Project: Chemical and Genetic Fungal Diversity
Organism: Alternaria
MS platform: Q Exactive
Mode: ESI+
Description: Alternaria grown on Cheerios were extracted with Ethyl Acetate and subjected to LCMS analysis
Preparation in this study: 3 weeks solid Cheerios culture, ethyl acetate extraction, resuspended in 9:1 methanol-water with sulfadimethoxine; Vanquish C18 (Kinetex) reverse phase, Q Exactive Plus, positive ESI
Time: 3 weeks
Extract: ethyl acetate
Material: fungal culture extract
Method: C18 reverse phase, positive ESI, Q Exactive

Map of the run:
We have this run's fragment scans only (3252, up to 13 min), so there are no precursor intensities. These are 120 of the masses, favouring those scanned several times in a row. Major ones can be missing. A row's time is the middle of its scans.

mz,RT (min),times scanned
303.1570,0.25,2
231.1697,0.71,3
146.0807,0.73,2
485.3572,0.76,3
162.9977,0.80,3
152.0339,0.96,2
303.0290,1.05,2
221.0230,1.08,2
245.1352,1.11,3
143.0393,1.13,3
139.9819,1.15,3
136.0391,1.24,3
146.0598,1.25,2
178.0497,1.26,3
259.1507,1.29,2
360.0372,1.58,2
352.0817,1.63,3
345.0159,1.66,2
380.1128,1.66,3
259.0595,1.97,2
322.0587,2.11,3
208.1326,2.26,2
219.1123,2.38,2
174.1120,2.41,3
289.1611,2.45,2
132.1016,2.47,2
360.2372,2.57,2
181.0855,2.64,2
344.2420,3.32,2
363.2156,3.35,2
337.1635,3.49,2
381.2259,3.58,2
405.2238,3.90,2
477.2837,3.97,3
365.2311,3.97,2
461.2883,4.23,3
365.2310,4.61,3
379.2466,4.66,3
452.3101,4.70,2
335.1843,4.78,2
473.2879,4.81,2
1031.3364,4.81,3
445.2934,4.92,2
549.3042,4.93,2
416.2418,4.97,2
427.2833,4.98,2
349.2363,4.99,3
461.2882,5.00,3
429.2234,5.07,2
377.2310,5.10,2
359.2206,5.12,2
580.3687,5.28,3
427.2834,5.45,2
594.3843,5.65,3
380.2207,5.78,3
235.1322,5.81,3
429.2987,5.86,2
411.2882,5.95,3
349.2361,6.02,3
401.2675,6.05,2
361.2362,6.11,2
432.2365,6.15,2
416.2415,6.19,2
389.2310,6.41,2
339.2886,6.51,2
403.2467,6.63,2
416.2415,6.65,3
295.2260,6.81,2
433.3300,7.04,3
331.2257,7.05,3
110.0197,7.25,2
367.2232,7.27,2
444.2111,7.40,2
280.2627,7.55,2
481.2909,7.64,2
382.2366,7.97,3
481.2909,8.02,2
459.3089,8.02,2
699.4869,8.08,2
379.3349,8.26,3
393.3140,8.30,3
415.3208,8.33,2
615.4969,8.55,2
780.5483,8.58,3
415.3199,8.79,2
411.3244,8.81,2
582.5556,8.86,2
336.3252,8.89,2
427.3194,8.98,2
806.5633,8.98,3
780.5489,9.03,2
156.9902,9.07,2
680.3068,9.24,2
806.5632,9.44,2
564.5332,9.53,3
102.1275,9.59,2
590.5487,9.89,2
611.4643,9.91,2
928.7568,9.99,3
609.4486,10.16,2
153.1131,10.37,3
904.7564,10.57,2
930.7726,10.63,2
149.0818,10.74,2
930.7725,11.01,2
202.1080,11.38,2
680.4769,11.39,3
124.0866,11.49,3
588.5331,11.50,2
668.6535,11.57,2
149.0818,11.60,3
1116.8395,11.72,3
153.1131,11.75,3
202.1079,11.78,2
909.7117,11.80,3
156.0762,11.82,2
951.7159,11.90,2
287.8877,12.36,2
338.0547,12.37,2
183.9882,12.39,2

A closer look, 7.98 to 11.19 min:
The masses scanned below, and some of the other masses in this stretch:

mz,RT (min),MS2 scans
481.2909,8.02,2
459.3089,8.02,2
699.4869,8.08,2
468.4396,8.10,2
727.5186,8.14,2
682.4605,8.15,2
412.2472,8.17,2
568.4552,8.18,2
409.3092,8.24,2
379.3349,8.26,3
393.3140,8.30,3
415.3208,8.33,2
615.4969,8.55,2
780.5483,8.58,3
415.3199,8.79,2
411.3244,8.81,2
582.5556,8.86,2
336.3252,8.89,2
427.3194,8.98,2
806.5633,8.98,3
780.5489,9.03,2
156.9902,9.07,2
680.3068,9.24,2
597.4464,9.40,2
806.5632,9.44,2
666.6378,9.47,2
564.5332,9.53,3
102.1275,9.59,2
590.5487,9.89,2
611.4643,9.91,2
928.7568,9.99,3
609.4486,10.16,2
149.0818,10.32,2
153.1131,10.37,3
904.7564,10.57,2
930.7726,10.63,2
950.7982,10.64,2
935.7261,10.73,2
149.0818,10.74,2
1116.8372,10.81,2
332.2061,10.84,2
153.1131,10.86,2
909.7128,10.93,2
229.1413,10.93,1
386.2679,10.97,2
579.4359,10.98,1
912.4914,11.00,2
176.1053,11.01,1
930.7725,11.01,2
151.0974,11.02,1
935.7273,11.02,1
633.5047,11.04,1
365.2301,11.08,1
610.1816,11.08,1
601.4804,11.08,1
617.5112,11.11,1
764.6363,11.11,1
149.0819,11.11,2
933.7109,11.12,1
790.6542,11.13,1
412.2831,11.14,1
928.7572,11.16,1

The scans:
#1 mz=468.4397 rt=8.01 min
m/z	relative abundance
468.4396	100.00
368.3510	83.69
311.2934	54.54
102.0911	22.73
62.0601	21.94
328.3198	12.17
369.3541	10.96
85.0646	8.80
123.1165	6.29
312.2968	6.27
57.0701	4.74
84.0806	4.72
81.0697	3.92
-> [M+H]+ of C29H57NO3; probably CCCCCCCCCCCCCCCCCC(=O)OCCN1C(C)(C)CC(O)CC1(C)C or a near isomer. Estimated probability 0.71. Likely class: Fatty Acyls.
Fragment ions: 57.0701 C4H9+ | 62.0601 C2H8NO+ | 81.0697 C6H9+ | 84.0806 C5H10N+ | 85.0646 C5H9O+ | 102.0911 C5H12NO+ | 123.1165 C9H15+ | 311.2934 C20H39O2+ | 328.3198 C20H42NO2+ | 368.3510 C23H46NO2+ | 468.4396 precursor

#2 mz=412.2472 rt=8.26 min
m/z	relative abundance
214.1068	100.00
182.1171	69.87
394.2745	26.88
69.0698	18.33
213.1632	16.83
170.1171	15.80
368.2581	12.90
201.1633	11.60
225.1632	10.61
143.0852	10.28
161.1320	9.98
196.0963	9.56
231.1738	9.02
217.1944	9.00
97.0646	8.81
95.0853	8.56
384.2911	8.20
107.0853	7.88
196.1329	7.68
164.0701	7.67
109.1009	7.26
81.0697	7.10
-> Ion formula probably C25H34NO4+. Estimated probability 0.86.
Fragment ions: 69.0698 C5H9+ | 81.0697 C6H9+ | 95.0853 C7H11+ | 97.0646 C6H9O+ | 107.0853 C8H11+ | 109.1009 C8H13+ | 143.0852 C11H11+ | 161.1320 C12H17+ | 164.0701 C9H10NO2+ | 170.1171 C9H16NO2+ | 182.1171 C10H16NO2+ | 196.0963 C10H14NO3+ | 196.1329 C11H18NO2+ | 201.1633 C15H21+ | 213.1632 C16H21+ | 214.1068 C10H16NO4+ | 217.1944 C16H25+ | 225.1632 C17H21+ | 231.1738 C16H23O+ | 368.2581 C24H34NO2+

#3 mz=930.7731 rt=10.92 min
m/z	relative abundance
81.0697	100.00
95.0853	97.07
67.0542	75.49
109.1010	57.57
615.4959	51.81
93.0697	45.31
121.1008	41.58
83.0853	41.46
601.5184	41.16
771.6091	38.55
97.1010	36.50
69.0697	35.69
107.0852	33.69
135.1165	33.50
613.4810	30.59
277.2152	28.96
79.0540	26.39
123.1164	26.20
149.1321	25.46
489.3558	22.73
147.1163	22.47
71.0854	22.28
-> Ion C57H104NO8+, likely [M+NH4]+ of C57H100O8; structure open. Estimated probability 0.88.
Fragment ions: 67.0542 C5H7+ | 69.0697 C5H9+ | 71.0854 C5H11+ | 79.0540 C6H7+ | 81.0697 C6H9+ | 83.0853 C6H11+ | 93.0697 C7H9+ | 95.0853 C7H11+ | 97.1010 C7H13+ | 107.0852 C8H11+ | 109.1010 C8H13+ | 121.1008 C9H13+ | 123.1164 C9H15+ | 135.1165 C10H15+ | 147.1163 C11H15+ | 149.1321 C11H17+ | 277.2152 C18H29O2+ | 489.3558 C30H49O5+ | 601.5184 C39H69O4+ | 613.4810 C39H65O5+ | 615.4959 C39H67O5+ | 771.6091 C48H83O7+

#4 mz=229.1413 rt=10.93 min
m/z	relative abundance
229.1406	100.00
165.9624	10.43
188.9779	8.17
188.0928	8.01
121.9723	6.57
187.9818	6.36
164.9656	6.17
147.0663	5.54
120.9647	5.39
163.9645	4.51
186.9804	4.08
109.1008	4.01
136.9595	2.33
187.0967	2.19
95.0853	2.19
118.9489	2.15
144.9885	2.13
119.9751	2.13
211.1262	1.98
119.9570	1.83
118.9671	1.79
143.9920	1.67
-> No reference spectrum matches. Formula: undetermined. Small ions: 109.1008 C8H13+, 95.0853 C7H11+.

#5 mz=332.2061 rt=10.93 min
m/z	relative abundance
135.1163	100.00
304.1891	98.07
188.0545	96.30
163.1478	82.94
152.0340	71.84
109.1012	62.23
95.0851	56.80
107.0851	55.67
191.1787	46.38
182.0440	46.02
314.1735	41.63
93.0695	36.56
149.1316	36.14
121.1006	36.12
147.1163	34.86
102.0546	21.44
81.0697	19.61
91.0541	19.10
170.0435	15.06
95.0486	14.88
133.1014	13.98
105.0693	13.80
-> Ion formula probably C16H30NO6+. This scan alone may not settle the call. Estimated probability 0.70.
Fragment ions: 81.0697 C6H9+ | 91.0541 C7H7+ | 93.0695 C7H9+ | 95.0486 C6H7O+ | 95.0851 C7H11+ | 102.0546 C4H8NO2+ | 105.0693 C8H9+ | 107.0851 C8H11+ | 109.1012 C8H13+ | 121.1006 C9H13+ | 133.1014 C10H13+ | 135.1163 C10H15+ | 147.1163 C11H15+ | 149.1316 C11H17+ | 152.0340 C7H6NO3+ | 163.1478 C12H19+ | 170.0435 C7H8NO4+ | 182.0440 C8H8NO4+ | 188.0545 C7H10NO5+ | 191.1787 C14H23+

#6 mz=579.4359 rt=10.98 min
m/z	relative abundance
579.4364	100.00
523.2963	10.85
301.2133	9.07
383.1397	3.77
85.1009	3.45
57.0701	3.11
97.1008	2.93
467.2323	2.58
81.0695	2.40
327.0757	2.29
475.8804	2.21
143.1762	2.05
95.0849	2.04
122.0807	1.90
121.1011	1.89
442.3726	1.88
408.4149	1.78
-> Ion formula probably C36H60NaO4+. This scan alone may not settle the call.

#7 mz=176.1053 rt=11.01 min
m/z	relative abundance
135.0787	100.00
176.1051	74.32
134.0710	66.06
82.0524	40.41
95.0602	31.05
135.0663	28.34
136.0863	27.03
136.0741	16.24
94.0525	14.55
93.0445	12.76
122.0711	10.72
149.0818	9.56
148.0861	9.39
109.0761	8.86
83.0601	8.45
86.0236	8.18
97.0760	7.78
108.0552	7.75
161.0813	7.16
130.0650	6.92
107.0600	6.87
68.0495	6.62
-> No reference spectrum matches. Formula: undetermined. Small ions: 149.0818 C7H9N4+, 148.0861 C8H10N3+, 136.0863 C7H10N3+, 135.0663 C6H7N4+, 134.0710 C7H8N3+, 130.0650 C9H8N+, 122.0711 C6H8N3+, 109.0761 C6H9N2+, 108.0552 C5H6N3+, 107.0600 C6H7N2+, 68.0495 C4H6N+.

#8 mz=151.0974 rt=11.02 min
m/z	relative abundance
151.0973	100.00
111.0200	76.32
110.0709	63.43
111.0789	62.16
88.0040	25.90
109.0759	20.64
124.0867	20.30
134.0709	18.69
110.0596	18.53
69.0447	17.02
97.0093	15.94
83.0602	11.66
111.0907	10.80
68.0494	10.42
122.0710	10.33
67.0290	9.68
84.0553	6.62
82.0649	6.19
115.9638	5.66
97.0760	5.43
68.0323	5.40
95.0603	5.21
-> Composition C7H11N4+; not identified further. Estimated probability 0.91.
Fragment ions: 67.0290 C3H3N2+ | 68.0494 C4H6N+ | 69.0447 C3H5N2+ | 82.0649 C5H8N+ | 83.0602 C4H7N2+ | 84.0553 C3H6N3+ | 95.0603 C5H7N2+ | 97.0760 C5H9N2+ | 109.0759 C6H9N2+ | 110.0709 C5H8N3+ | 111.0907 C6H11N2+ | 122.0710 C6H8N3+ | 124.0867 C6H10N3+ | 134.0709 C7H8N3+ | 151.0973 precursor

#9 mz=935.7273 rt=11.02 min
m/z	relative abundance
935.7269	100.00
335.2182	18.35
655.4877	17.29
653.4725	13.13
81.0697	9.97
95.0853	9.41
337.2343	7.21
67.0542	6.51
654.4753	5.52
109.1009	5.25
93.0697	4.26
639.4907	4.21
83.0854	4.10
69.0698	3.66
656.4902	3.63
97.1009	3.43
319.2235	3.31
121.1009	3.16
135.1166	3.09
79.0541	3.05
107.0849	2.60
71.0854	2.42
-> Comes out with scan 3, and together they fit one molecule, C57H100O8, as [M+NH4]+ there and [M+Na]+ here. So this ion is probably C57H100NaO8+.
Fragment ions: 67.0542 C5H7+ | 69.0698 C5H9+ | 71.0854 C5H11+ | 79.0541 C6H7+ | 81.0697 C6H9+ | 83.0854 C6H11+ | 93.0697 C7H9+ | 95.0853 C7H11+ | 97.1009 C7H13+ | 107.0849 C8H11+ | 109.1009 C8H13+ | 121.1009 C9H13+ | 135.1166 C10H15+ | 319.2235 C18H32NaO3+ | 335.2182 C18H32NaO4+ | 337.2343 C18H34NaO4+ | 653.4725 C39H66NaO6+ | 655.4877 C39H68NaO6+ | 935.7269 precursor

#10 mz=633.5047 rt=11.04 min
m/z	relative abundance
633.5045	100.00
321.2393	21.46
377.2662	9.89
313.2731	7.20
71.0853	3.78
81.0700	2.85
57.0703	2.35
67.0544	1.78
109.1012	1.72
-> Ion formula probably C37H70NaO6+. Estimated probability 0.51.
Fragment ions: 57.0703 C4H9+ | 67.0544 C5H7+ | 71.0853 C5H11+ | 81.0700 C6H9+ | 109.1012 C8H13+ | 313.2731 C19H37O3+ | 321.2393 C18H34NaO3+ | 377.2662 C21H38NaO4+ | 633.5045 precursor

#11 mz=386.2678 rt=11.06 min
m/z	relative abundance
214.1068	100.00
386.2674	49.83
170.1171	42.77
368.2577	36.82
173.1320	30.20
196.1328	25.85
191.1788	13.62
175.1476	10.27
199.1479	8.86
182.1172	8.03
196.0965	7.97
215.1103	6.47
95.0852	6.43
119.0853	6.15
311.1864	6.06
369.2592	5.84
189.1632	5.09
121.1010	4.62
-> Ion C24H36NO3+, likely [M+H]+ of C24H35NO3; structure open. Estimated probability 0.92.
Fragment ions: 95.0852 C7H11+ | 119.0853 C9H11+ | 121.1010 C9H13+ | 170.1171 C9H16NO2+ | 173.1320 C13H17+ | 175.1476 C13H19+ | 182.1172 C10H16NO2+ | 189.1632 C14H21+ | 191.1788 C14H23+ | 196.0965 C10H14NO3+ | 196.1328 C11H18NO2+ | 199.1479 C15H19+ | 368.2577 C24H34NO2+ | 386.2674 precursor

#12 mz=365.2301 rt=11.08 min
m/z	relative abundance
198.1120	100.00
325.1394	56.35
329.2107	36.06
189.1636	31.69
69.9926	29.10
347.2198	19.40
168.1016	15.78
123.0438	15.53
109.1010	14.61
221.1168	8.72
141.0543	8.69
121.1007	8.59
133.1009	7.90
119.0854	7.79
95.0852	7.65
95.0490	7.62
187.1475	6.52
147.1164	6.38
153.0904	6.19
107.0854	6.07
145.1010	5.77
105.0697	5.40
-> Ion C21H33O5+, likely [M+H]+ of C21H32O5; structure open. Some main peaks are unassigned, so the spectrum may be mixed.

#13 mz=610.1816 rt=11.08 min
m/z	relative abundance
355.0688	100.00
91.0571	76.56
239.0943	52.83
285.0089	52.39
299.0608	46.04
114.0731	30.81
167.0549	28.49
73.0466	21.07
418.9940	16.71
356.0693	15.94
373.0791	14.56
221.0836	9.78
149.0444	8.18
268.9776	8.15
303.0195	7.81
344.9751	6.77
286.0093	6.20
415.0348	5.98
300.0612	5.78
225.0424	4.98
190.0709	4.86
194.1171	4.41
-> Reads as siloxane background ion. Estimated probability 0.95.

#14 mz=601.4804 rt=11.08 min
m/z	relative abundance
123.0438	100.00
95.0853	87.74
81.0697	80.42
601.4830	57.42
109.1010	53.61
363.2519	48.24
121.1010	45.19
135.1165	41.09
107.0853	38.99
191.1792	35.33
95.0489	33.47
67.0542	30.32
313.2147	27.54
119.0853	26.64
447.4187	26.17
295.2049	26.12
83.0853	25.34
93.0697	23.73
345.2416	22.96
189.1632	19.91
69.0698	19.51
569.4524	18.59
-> Ion formula probably C38H65O5+. Estimated probability 0.78.
Fragment ions: 67.0542 C5H7+ | 69.0698 C5H9+ | 81.0697 C6H9+ | 83.0853 C6H11+ | 93.0697 C7H9+ | 95.0489 C6H7O+ | 95.0853 C7H11+ | 107.0853 C8H11+ | 109.1010 C8H13+ | 119.0853 C9H11+ | 121.1010 C9H13+ | 123.0438 C7H7O2+ | 135.1165 C10H15+ | 189.1632 C14H21+ | 191.1792 C14H23+ | 295.2049 C21H27O+ | 313.2147 C21H29O2+ | 345.2416 C22H33O3+ | 363.2519 C22H35O4+ | 447.4187 C30H55O2+ | 601.4830 precursor

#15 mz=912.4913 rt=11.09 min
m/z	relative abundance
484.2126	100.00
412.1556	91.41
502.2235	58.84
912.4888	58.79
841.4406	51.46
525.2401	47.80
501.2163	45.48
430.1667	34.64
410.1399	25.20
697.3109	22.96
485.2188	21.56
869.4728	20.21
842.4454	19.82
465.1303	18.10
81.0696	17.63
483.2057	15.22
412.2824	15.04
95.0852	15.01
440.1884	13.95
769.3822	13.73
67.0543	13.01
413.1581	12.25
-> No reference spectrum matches. Formula: undetermined. Small ions: 95.0852 C7H11+, 81.0696 C6H9+, 67.0543 C5H7+.

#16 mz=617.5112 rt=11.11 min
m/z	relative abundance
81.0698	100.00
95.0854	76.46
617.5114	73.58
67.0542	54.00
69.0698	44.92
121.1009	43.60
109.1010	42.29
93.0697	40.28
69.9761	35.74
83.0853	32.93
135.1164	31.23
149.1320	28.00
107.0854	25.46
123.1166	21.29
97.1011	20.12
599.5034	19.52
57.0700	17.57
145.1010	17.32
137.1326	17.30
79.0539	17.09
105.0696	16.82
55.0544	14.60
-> Ion formula probably C39H69O5+. Estimated probability 0.70.
Fragment ions: 55.0544 C4H7+ | 57.0700 C4H9+ | 67.0542 C5H7+ | 69.0698 C5H9+ | 79.0539 C6H7+ | 81.0698 C6H9+ | 83.0853 C6H11+ | 93.0697 C7H9+ | 95.0854 C7H11+ | 97.1011 C7H13+ | 105.0696 C8H9+ | 107.0854 C8H11+ | 109.1010 C8H13+ | 121.1009 C9H13+ | 123.1166 C9H15+ | 135.1164 C10H15+ | 137.1326 C10H17+ | 145.1010 C11H13+ | 149.1320 C11H17+ | 599.5034 C39H67O4+ | 617.5114 precursor

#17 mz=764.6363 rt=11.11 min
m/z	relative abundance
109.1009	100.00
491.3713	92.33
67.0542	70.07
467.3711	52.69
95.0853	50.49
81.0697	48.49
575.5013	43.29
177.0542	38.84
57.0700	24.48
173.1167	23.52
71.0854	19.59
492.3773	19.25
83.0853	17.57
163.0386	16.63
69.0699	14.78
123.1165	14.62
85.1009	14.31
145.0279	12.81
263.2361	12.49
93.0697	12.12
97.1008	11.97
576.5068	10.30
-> Ion formula probably C46H86NO7+.
Fragment ions: 57.0700 C4H9+ | 67.0542 C5H7+ | 69.0699 C5H9+ | 71.0854 C5H11+ | 81.0697 C6H9+ | 83.0853 C6H11+ | 85.1009 C6H13+ | 93.0697 C7H9+ | 95.0853 C7H11+ | 97.1008 C7H13+ | 109.1009 C8H13+ | 123.1165 C9H15+ | 145.0279 C9H5O2+ | 163.0386 C9H7O3+ | 173.1167 C9H17O3+ | 177.0542 C10H9O3+ | 263.2361 C18H31O+ | 467.3711 C28H51O5+ | 491.3713 C30H51O5+ | 575.5013 C37H67O4+

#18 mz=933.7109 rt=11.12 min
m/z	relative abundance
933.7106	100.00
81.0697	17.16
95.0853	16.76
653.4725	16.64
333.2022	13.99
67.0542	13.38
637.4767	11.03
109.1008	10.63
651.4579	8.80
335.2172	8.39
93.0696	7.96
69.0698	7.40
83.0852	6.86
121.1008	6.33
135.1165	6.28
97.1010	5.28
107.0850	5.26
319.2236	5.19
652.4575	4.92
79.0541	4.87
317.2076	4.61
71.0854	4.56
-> Ion formula probably C57H98NaO8+.
Fragment ions: 67.0542 C5H7+ | 69.0698 C5H9+ | 71.0854 C5H11+ | 79.0541 C6H7+ | 81.0697 C6H9+ | 83.0852 C6H11+ | 93.0696 C7H9+ | 95.0853 C7H11+ | 97.1010 C7H13+ | 107.0850 C8H11+ | 109.1008 C8H13+ | 121.1008 C9H13+ | 135.1165 C10H15+ | 317.2076 C18H30NaO3+ | 319.2236 C18H32NaO3+ | 333.2022 C18H30NaO4+ | 637.4767 C39H66NaO5+ | 653.4725 C39H66NaO6+ | 933.7106 precursor

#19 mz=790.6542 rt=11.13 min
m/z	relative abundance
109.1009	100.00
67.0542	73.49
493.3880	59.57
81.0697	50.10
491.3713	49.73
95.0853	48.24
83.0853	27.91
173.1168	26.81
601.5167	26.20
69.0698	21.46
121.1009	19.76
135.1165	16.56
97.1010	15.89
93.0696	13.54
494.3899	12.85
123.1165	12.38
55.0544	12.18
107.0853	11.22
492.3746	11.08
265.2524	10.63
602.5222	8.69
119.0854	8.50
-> Ion C48H88NO7+, likely [M+NH4]+ of C48H84O7; structure open. Estimated probability 0.96. Likely class: Glycerolipids.
Fragment ions: 55.0544 C4H7+ | 67.0542 C5H7+ | 69.0698 C5H9+ | 81.0697 C6H9+ | 83.0853 C6H11+ | 93.0696 C7H9+ | 95.0853 C7H11+ | 97.1010 C7H13+ | 107.0853 C8H11+ | 109.1009 C8H13+ | 119.0854 C9H11+ | 121.1009 C9H13+ | 123.1165 C9H15+ | 135.1165 C10H15+ | 173.1168 C9H17O3+ | 265.2524 C18H33O+ | 491.3713 C30H51O5+ | 493.3880 C30H53O5+ | 601.5167 C39H69O4+

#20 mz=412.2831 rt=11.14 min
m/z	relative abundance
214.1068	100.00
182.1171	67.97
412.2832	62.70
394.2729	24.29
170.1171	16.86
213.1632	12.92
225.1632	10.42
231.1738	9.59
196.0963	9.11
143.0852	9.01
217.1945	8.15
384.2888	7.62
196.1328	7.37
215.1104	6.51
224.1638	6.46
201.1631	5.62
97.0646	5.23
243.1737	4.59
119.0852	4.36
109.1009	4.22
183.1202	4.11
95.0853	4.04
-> Composition C26H38NO3+; not identified further. Estimated probability 0.99. Likely class: Prenol lipids.
Fragment ions: 95.0853 C7H11+ | 97.0646 C6H9O+ | 109.1009 C8H13+ | 119.0852 C9H11+ | 143.0852 C11H11+ | 170.1171 C9H16NO2+ | 182.1171 C10H16NO2+ | 196.0963 C10H14NO3+ | 196.1328 C11H18NO2+ | 201.1631 C15H21+ | 213.1632 C16H21+ | 217.1945 C16H25+ | 224.1638 C13H22NO2+ | 225.1632 C17H21+ | 231.1738 C16H23O+ | 243.1737 C17H23O+ | 384.2888 C25H38NO2+ | 394.2729 C26H36NO2+ | 412.2832 precursor

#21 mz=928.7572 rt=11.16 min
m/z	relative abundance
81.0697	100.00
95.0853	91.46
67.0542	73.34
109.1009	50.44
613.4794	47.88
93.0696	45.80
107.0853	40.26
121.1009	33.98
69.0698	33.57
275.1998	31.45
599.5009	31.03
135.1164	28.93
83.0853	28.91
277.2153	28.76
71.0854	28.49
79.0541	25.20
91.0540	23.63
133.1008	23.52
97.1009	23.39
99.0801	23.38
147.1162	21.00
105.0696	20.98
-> Ion formula probably C57H102NO8+.
Fragment ions: 67.0542 C5H7+ | 69.0698 C5H9+ | 71.0854 C5H11+ | 79.0541 C6H7+ | 81.0697 C6H9+ | 83.0853 C6H11+ | 91.0540 C7H7+ | 93.0696 C7H9+ | 95.0853 C7H11+ | 97.1009 C7H13+ | 99.0801 C6H11O+ | 105.0696 C8H9+ | 107.0853 C8H11+ | 109.1009 C8H13+ | 121.1009 C9H13+ | 133.1008 C10H13+ | 135.1164 C10H15+ | 147.1162 C11H15+ | 275.1998 C18H27O2+ | 277.2153 C18H29O2+ | 599.5009 C39H67O4+ | 613.4794 C39H65O5+

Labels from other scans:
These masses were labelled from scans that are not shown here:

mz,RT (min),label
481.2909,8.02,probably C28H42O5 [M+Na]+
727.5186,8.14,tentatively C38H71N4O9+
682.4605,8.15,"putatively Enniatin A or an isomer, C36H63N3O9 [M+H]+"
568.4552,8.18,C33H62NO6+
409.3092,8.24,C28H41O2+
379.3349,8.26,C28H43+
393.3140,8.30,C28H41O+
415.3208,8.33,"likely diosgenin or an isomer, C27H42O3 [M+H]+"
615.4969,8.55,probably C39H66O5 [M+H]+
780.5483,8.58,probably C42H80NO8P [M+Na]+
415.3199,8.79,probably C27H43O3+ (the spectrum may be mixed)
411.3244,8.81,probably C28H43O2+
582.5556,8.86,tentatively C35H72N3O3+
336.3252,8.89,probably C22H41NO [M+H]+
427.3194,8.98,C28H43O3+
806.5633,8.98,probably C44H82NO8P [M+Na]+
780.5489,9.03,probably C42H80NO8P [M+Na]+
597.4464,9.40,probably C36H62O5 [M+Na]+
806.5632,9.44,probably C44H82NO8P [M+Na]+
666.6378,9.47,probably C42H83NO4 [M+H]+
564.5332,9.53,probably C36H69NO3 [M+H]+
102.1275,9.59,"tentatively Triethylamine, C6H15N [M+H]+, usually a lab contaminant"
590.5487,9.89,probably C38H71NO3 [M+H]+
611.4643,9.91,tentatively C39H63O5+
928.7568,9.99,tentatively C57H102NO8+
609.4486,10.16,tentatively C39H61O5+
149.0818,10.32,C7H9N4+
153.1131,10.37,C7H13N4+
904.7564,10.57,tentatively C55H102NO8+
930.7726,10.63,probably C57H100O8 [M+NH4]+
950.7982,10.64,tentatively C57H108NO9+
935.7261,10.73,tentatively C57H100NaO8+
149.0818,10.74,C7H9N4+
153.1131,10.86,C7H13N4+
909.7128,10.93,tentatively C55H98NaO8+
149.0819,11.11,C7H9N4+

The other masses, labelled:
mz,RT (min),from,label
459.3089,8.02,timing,probably [M+H]+ of the molecule that gives 481.2909 (C28H42O5)
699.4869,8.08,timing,probably [M+NH4]+ of the molecule that gives 682.4605 (putatively Enniatin A or an isomer)
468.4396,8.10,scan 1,"likely CCCCCCCCCCCCCCCCCC(=O)OCCN1C(C)(C)CC(O)CC1(C)C or an isomer, C29H57NO3 [M+H]+, usually a lab contaminant"
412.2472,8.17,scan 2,tentatively C25H34NO4+
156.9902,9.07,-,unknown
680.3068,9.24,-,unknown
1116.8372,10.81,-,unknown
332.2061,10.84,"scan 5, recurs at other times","tentatively C16H30NO6+ (perhaps background, or a peak's tail)"
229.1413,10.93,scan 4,unknown
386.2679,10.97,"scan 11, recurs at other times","probably C24H35NO3 [M+H]+ (perhaps background, or a peak's tail)"
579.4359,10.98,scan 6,tentatively C36H60NaO4+
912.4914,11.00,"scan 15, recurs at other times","unknown (perhaps background, or a peak's tail)"
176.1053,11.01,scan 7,unknown
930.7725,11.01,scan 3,probably C57H100O8 [M+NH4]+
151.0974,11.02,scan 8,C7H11N4+
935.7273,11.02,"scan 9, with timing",probably [M+Na]+ of the molecule that gives 930.7725 (C57H100O8)
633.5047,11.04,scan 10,tentatively C37H70NaO6+
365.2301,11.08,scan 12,probably C21H32O5 [M+H]+ (the spectrum may be mixed)
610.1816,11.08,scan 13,probably a siloxane background ion
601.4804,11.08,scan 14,tentatively C38H65O5+
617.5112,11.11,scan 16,tentatively C39H69O5+
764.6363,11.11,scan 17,tentatively C46H86NO7+
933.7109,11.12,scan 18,tentatively C57H98NaO8+
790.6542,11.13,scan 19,probably C48H84O7 [M+NH4]+
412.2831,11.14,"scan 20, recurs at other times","C26H38NO3+ (perhaps background, or a peak's tail)"
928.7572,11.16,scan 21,tentatively C57H102NO8+

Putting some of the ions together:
- At 8.02 min, 2 masses probably come from one molecule, C28H42O5: 481.2909 [M+Na]+ and 459.3089 [M+H]+.
- At 8.15 min, 2 masses probably come from one molecule, putatively Enniatin A or an isomer (C36H63N3O9): 682.4605 [M+H]+ and 699.4869 [M+NH4]+.
- At 11.01 min, 2 masses probably come from one molecule, C57H100O8: 930.7725 [M+NH4]+ and 935.7273 [M+Na]+.